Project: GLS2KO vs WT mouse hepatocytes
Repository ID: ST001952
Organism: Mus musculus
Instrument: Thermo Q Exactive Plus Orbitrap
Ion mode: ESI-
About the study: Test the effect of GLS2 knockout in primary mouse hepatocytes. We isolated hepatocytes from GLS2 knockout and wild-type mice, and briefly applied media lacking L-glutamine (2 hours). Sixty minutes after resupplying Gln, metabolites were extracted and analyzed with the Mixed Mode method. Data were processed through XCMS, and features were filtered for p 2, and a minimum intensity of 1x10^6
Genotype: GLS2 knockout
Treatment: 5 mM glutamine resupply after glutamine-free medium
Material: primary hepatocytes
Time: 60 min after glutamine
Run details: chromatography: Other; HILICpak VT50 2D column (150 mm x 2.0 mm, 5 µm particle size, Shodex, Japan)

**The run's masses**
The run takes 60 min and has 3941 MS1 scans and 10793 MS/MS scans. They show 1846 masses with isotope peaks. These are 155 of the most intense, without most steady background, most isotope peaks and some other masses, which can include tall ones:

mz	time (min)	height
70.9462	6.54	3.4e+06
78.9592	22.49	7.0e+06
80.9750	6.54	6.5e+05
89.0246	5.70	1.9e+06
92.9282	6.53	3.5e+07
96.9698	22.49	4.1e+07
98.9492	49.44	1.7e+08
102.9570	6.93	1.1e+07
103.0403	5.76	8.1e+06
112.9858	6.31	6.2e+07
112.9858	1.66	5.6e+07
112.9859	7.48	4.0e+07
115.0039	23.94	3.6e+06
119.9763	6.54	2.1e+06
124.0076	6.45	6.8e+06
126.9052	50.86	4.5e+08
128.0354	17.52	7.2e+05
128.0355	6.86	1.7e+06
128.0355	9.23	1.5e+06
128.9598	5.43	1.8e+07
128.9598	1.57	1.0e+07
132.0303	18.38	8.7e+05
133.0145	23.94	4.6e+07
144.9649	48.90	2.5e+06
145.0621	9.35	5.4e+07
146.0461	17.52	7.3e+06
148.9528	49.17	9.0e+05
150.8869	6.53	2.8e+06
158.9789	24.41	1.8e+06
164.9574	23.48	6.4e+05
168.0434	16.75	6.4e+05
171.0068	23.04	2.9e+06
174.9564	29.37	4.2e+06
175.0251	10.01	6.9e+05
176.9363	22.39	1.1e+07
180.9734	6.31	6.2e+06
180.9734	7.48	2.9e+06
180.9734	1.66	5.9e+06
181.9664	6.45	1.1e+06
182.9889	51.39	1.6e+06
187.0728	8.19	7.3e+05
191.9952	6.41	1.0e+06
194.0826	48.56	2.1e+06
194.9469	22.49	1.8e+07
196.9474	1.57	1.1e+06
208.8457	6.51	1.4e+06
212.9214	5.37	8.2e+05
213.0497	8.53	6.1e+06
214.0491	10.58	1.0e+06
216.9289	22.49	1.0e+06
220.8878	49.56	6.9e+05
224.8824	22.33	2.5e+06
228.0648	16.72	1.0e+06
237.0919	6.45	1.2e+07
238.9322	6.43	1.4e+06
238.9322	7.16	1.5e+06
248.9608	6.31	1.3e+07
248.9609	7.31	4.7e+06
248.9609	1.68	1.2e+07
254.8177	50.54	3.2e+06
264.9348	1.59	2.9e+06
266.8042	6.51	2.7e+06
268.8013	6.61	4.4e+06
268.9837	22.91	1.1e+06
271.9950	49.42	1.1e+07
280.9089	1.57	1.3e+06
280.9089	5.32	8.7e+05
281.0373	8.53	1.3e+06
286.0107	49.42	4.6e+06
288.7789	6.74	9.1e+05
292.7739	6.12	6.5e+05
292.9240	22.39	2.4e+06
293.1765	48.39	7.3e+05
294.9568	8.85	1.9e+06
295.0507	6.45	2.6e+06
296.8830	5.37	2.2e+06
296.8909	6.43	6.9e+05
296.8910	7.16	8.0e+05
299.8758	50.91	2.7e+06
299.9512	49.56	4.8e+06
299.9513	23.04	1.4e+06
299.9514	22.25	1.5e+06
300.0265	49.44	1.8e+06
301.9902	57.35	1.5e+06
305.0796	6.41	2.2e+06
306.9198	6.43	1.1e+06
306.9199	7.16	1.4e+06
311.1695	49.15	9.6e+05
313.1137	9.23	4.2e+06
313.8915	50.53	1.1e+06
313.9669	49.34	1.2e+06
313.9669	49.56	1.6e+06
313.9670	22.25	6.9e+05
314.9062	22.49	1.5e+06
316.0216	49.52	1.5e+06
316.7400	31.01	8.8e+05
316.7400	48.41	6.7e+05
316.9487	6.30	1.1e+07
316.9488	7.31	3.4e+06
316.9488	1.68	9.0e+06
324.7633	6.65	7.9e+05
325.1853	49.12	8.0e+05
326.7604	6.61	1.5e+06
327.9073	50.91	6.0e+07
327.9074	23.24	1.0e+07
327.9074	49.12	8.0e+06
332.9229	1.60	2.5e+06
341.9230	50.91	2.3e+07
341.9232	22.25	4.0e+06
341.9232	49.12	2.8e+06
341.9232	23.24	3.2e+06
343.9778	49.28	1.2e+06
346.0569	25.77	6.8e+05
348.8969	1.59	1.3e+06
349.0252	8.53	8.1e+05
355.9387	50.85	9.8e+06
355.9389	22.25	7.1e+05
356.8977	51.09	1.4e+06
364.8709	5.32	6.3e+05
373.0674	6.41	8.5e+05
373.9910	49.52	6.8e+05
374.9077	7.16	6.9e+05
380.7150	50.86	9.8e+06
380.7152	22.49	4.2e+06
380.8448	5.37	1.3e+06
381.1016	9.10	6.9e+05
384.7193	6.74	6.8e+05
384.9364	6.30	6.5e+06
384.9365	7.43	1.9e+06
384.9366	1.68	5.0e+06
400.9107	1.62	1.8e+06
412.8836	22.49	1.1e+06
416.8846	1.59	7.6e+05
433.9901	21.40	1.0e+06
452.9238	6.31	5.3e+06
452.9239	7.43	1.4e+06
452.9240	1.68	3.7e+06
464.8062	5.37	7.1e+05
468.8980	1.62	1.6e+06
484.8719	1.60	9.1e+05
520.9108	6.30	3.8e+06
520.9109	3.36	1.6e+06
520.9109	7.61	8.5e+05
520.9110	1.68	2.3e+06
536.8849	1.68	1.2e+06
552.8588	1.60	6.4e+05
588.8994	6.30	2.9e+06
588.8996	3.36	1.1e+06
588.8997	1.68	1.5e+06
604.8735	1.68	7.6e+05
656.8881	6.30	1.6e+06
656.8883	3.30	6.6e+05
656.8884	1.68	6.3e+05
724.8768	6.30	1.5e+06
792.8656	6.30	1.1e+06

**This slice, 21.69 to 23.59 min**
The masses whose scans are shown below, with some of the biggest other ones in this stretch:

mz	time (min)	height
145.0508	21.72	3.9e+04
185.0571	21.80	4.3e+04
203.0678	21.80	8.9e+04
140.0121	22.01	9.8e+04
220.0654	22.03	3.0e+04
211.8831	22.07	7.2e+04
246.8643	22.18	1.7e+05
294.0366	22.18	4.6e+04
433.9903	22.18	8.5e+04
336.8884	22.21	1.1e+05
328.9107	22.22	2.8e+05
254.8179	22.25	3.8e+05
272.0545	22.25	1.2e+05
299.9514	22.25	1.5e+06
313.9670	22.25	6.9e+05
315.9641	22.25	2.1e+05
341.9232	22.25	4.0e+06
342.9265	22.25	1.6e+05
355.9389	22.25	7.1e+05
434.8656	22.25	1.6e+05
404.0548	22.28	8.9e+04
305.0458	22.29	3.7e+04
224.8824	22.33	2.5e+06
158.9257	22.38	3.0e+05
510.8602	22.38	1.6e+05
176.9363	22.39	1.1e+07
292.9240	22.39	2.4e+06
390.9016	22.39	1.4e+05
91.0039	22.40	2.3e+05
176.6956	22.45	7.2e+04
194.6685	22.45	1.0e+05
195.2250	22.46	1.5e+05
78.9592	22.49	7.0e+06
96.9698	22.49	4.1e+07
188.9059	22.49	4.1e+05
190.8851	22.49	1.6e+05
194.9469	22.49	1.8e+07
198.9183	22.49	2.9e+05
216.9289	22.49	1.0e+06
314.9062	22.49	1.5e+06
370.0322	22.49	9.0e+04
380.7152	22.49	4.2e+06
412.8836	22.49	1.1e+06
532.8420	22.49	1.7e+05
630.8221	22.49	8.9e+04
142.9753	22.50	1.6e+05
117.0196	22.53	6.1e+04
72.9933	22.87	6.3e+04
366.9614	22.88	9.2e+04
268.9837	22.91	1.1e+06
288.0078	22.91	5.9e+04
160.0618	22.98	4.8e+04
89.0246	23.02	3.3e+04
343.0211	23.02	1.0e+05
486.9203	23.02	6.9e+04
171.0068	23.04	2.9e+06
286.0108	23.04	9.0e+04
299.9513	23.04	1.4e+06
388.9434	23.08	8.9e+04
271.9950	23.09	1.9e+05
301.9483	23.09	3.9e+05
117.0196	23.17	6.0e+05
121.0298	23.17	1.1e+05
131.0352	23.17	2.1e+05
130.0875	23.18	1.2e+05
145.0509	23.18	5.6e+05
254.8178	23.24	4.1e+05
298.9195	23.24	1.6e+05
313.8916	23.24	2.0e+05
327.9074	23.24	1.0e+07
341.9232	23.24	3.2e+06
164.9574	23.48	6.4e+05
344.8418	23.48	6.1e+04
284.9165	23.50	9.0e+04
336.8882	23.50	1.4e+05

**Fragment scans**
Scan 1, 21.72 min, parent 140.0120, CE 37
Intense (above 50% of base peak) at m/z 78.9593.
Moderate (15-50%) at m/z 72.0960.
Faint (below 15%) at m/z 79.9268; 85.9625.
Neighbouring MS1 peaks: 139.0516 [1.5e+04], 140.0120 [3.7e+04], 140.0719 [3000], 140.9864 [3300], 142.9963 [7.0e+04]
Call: Ion C2H7NO4P-, likely [M-H]- of C2H8NO4P; structure open. Estimated probability 0.97. Likely class: Organic phosphoric acids and derivatives.
Fragment ions: 78.9593 O3P-
Candidates for C2H8NO4P [M-H]-, with the chance of each: Ethanolamine phosphate, NCCOP(=O)(O)O: 43%; [methoxy(methyl)amino]phosphonic acid, CON(C)P(=O)(O)O: 5%; aminomethoxymethylphosphonic acid, NCOCP(=O)(O)O: 3%; not listed: 49%

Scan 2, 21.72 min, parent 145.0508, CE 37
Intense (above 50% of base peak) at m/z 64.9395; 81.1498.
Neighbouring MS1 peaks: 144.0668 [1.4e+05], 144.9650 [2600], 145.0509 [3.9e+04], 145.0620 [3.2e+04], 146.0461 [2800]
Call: Ion formula C6H9O4-; adduct and structure open. A better scan would help confirm this. Much of the strong signal is not assigned to this ion.

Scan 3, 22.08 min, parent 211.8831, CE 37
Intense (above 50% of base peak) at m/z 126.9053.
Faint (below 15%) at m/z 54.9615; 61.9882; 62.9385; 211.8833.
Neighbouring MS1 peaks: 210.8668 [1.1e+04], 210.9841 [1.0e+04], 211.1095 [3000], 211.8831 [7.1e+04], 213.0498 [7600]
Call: Reads as inorganic or metal-containing ion. Estimated probability 0.65.

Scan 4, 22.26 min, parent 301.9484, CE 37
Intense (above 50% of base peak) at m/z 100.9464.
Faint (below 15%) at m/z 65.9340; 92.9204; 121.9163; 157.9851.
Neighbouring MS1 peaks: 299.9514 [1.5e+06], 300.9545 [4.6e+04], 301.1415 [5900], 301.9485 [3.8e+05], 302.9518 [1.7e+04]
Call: Reads as inorganic or metal-containing ion. Estimated probability 0.65.

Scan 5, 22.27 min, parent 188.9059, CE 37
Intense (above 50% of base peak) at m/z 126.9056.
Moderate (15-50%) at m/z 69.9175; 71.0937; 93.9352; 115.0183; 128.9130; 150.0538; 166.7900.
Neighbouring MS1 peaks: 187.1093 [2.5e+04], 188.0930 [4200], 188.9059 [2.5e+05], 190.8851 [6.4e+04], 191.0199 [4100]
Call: Reads as inorganic or metal-containing ion. Estimated probability 0.65.

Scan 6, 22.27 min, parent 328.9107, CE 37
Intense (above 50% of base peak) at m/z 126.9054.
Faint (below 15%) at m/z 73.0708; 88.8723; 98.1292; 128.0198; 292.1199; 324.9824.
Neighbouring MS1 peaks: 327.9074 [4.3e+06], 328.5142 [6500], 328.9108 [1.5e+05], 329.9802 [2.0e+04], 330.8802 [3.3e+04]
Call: Reads as inorganic or metal-containing ion. Estimated probability 0.65.

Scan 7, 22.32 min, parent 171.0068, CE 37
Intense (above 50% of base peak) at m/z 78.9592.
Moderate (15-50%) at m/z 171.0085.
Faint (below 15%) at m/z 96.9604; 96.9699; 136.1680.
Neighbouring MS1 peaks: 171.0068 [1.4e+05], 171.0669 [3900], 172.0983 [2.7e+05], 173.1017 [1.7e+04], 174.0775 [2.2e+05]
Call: Ion C3H8O6P-, likely [M-H]- of C3H9O6P; structure open. Estimated probability 0.96.
Fragment ions: 78.9592 O3P-; 96.9699 H2O4P-; 171.0085 C3H8O6P- precursor
Candidates for C3H9O6P [M-H]-, with the chance of each: Glycerol 3-phosphate, O=P(O)(O)OCC(O)CO: 27%; Glycerol 2-phosphate, O=P(O)(O)OC(CO)CO: 23%; not listed: 50%

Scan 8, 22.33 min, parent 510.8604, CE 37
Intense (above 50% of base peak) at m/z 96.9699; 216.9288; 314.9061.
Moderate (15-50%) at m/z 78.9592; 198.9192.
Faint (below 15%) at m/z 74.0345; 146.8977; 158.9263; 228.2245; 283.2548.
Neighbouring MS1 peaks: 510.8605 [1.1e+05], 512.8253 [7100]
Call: Reads as inorganic or metal-containing ion. Estimated probability 0.80.

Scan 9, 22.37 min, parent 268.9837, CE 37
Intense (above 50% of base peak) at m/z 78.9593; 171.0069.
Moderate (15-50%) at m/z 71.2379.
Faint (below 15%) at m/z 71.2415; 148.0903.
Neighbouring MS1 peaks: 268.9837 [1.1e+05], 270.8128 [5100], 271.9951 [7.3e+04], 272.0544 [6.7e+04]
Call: Best ion formula, uncertain: C3H11O10P2-. Estimated probability 0.88.
Fragment ions: 78.9593 O3P-; 171.0069 C3H8O6P-

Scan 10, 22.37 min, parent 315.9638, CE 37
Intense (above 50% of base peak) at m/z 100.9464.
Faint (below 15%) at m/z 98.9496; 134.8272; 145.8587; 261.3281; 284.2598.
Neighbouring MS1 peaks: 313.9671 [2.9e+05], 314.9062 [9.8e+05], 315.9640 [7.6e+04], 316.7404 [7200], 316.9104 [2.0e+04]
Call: Reads as inorganic or metal-containing ion. Estimated probability 0.65.

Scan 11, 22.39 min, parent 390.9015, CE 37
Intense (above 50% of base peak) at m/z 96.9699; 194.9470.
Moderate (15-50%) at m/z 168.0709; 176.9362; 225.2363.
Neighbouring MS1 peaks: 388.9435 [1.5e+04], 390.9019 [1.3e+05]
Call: Reads as inorganic or metal-containing ion. Estimated probability 0.80.

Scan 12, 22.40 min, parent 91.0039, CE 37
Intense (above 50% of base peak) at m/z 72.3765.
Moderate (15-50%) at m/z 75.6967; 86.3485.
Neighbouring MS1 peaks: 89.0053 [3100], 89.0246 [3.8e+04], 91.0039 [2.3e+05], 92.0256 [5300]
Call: Ion formula C2H3O4-; adduct and structure open. Another ion of the same compound would help confirm this. Much of the strong signal is not assigned to this ion.

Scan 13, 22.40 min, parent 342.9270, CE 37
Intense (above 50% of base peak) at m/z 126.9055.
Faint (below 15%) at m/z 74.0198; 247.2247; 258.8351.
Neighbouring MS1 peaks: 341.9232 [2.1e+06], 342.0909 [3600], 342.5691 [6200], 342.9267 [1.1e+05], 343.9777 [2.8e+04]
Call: Reads as inorganic or metal-containing ion. Estimated probability 0.65.

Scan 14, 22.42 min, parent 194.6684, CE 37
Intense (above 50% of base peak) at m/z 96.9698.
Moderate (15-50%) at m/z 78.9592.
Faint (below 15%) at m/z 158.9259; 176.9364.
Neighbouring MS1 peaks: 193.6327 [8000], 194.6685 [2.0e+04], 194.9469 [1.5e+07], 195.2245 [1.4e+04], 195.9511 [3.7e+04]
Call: Reads as inorganic or metal-containing ion. Estimated probability 0.80. The spectrum may be mixed.

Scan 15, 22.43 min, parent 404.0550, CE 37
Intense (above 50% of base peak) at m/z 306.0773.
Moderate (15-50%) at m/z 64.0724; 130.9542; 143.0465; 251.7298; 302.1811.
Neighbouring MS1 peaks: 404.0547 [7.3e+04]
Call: Precursor loses H3PO4 to 306.0773.

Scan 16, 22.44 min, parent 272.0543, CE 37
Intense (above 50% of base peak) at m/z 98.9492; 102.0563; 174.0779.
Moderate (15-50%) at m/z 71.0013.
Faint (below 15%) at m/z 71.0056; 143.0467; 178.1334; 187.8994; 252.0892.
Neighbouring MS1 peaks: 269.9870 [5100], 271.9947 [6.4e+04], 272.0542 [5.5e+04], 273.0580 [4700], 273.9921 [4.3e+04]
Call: Precursor loses H3PO4 to 174.0779. The spectrum may be mixed.

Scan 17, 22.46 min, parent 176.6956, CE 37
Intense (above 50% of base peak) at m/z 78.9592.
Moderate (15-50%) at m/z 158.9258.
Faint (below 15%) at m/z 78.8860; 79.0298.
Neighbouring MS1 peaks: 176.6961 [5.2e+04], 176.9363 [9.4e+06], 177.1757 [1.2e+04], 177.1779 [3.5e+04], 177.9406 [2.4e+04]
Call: Reads as inorganic or metal-containing ion. Estimated probability 0.65. The spectrum may be mixed.

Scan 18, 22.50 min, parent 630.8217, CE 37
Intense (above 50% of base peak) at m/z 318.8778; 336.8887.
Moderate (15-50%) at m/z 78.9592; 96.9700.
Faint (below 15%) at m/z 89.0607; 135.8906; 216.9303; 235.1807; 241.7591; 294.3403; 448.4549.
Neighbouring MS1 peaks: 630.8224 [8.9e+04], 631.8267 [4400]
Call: Reads as inorganic or metal-containing ion. Estimated probability 0.80.

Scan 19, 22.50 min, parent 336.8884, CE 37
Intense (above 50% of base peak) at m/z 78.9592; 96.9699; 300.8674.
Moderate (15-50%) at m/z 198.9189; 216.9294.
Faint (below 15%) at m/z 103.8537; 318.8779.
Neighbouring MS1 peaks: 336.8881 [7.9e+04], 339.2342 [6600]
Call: Reads as inorganic or metal-containing ion. Estimated probability 0.80.

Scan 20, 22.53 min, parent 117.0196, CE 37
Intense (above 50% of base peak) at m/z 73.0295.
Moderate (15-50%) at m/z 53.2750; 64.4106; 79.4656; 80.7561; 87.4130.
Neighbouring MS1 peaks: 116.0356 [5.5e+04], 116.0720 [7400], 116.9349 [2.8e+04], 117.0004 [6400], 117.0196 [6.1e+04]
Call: Ion formula C4H5O4-; adduct and structure open. A better scan would help confirm this.

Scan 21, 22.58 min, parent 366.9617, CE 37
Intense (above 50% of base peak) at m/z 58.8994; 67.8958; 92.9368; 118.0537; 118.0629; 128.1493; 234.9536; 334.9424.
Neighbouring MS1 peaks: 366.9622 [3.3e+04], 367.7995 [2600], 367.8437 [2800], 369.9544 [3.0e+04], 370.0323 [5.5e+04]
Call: Reads as inorganic or metal-containing ion. Estimated probability 0.65.

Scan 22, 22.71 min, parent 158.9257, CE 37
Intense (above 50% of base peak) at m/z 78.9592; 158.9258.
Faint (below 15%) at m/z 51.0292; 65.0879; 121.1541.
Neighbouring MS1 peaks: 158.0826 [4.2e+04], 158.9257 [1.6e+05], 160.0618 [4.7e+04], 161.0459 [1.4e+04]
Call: Reads as inorganic or metal-containing ion. Estimated probability 0.65.

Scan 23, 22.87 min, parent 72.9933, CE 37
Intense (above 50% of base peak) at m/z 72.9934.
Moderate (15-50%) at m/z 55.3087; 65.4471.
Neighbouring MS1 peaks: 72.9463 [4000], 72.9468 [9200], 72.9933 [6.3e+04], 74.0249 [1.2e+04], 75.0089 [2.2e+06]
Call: Ion formula C2HO3-; adduct and structure open. Possibly formed in the source.

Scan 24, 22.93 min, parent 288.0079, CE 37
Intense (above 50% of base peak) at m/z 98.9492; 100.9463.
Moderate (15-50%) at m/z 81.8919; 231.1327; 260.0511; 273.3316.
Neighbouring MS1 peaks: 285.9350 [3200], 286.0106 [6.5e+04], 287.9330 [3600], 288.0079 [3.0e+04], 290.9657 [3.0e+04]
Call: Reads as inorganic or metal-containing ion. Estimated probability 0.65.

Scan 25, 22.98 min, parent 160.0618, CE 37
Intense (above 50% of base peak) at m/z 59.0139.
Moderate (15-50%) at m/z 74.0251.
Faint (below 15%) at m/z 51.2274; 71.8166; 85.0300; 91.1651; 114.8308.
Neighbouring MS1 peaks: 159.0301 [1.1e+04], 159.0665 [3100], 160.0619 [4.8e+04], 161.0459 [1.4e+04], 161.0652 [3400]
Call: Ion formula C6H10NO4-; adduct and structure open. Estimated probability 1.00.
Fragment ions: 59.0139 C2H3O2-; 74.0251 C2H4NO2-; 85.0300 C4H5O2-

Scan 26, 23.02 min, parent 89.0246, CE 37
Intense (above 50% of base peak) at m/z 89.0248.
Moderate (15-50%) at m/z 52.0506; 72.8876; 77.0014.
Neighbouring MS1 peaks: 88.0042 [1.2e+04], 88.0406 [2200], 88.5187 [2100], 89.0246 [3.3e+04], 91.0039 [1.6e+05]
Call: Ion formula C3H5O3-; adduct and structure open.

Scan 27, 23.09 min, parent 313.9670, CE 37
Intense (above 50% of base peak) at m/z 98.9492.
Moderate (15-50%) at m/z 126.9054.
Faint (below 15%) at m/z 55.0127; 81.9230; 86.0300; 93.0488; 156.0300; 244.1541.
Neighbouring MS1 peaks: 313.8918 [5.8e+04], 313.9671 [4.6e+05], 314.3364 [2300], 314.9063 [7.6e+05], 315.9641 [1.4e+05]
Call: Reads as inorganic or metal-containing ion. Estimated probability 0.65.

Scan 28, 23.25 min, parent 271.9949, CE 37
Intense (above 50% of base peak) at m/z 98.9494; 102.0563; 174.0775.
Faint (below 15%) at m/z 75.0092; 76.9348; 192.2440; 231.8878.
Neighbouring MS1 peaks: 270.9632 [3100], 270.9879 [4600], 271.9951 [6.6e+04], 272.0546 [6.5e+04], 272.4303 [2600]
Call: Unassigned. The spectrum may be mixed.

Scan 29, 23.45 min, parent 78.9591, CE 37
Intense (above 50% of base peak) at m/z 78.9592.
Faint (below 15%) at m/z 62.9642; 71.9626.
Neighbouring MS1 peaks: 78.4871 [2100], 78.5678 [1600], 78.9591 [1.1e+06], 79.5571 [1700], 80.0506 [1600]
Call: Best ion formula, uncertain: O3P-. Possibly formed in the source.

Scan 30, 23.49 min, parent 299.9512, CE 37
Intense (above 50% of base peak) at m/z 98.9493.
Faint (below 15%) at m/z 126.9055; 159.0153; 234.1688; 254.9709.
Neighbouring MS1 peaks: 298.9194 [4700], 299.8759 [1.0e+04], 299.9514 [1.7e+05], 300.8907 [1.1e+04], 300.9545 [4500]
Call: Reads as inorganic or metal-containing ion. Estimated probability 0.65.

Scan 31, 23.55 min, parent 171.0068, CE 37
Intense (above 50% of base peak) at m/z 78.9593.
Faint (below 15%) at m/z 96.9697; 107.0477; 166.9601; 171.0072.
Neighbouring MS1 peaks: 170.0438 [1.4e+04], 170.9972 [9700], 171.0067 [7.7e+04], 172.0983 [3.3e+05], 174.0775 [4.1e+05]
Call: Ion C3H8O6P-, likely [M-H]- of C3H9O6P; structure open. Estimated probability 0.99.
Fragment ions: 78.9593 O3P-; 96.9697 H2O4P-; 171.0072 C3H8O6P- precursor

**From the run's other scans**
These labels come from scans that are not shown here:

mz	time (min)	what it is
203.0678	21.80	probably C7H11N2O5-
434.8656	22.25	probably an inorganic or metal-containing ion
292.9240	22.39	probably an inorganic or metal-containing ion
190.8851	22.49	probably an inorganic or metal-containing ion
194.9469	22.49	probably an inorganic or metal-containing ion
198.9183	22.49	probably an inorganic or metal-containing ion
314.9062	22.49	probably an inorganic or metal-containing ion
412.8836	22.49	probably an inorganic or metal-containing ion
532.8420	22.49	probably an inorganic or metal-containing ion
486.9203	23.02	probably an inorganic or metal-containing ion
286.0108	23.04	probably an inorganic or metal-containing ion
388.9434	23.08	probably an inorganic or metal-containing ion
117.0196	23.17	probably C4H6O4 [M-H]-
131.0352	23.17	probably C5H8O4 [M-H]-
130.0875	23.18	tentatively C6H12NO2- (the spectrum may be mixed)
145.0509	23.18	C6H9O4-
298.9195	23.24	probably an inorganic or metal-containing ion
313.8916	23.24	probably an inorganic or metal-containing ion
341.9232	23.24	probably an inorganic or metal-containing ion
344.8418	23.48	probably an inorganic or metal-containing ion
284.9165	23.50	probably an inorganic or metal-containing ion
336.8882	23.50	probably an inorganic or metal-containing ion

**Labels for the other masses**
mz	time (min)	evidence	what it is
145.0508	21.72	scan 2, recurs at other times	probably C6H9O4- (the spectrum may be mixed) (perhaps background, or a peak's tail)
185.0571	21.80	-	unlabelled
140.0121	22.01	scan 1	probably C2H8NO4P [M-H]-
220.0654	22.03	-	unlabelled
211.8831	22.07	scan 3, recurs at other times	probably an inorganic or metal-containing ion (perhaps background, or a peak's tail)
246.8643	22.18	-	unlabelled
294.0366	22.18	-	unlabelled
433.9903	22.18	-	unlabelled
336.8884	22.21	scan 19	probably an inorganic or metal-containing ion
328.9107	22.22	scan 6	probably an inorganic or metal-containing ion
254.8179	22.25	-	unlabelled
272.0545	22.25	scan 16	unlabelled
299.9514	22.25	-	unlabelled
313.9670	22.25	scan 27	probably an inorganic or metal-containing ion
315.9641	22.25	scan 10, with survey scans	probably an isotope peak of 313.9670
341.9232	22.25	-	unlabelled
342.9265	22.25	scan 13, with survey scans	probably an isotope peak of 341.9232
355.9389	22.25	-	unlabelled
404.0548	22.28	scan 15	unlabelled
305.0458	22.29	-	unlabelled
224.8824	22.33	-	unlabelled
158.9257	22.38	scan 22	probably an inorganic or metal-containing ion
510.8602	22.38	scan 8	probably an inorganic or metal-containing ion
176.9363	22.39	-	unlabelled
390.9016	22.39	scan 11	probably an inorganic or metal-containing ion
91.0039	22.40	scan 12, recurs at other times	probably C2H3O4- (the spectrum may be mixed) (perhaps background, or a peak's tail)
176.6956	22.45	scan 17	probably an inorganic or metal-containing ion
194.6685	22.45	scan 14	probably an inorganic or metal-containing ion
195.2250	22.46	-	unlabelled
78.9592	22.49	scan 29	tentatively O3P-
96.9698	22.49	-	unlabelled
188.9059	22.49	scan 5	probably an inorganic or metal-containing ion
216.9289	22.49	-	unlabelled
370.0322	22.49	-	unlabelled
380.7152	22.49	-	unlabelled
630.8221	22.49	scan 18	probably an inorganic or metal-containing ion
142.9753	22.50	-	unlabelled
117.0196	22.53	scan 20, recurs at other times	probably C4H5O4- (perhaps background, or a peak's tail)
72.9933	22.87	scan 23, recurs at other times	probably C2HO3- (perhaps background, or a peak's tail)
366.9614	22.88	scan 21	probably an inorganic or metal-containing ion
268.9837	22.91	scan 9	tentatively C3H11O10P2-
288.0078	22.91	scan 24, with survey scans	probably an isotope peak of 286.0108
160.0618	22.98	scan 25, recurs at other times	C6H10NO4- (perhaps background, or a peak's tail)
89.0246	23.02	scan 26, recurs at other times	probably C3H5O3- (perhaps background, or a peak's tail)
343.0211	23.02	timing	probably [2M-H]- of the molecule that gives 171.0068 (C3H9O6P)
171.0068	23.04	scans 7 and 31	probably C3H9O6P [M-H]-
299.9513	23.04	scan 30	probably an inorganic or metal-containing ion
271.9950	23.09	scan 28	unlabelled
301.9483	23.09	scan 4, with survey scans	probably an isotope peak of 299.9513
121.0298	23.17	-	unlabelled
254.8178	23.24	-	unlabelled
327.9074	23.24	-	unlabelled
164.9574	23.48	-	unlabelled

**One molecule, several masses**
- At 23.04 min, 2 masses probably come from one molecule, C3H9O6P: 171.0068 [M-H]- and 343.0211 [2M-H]-.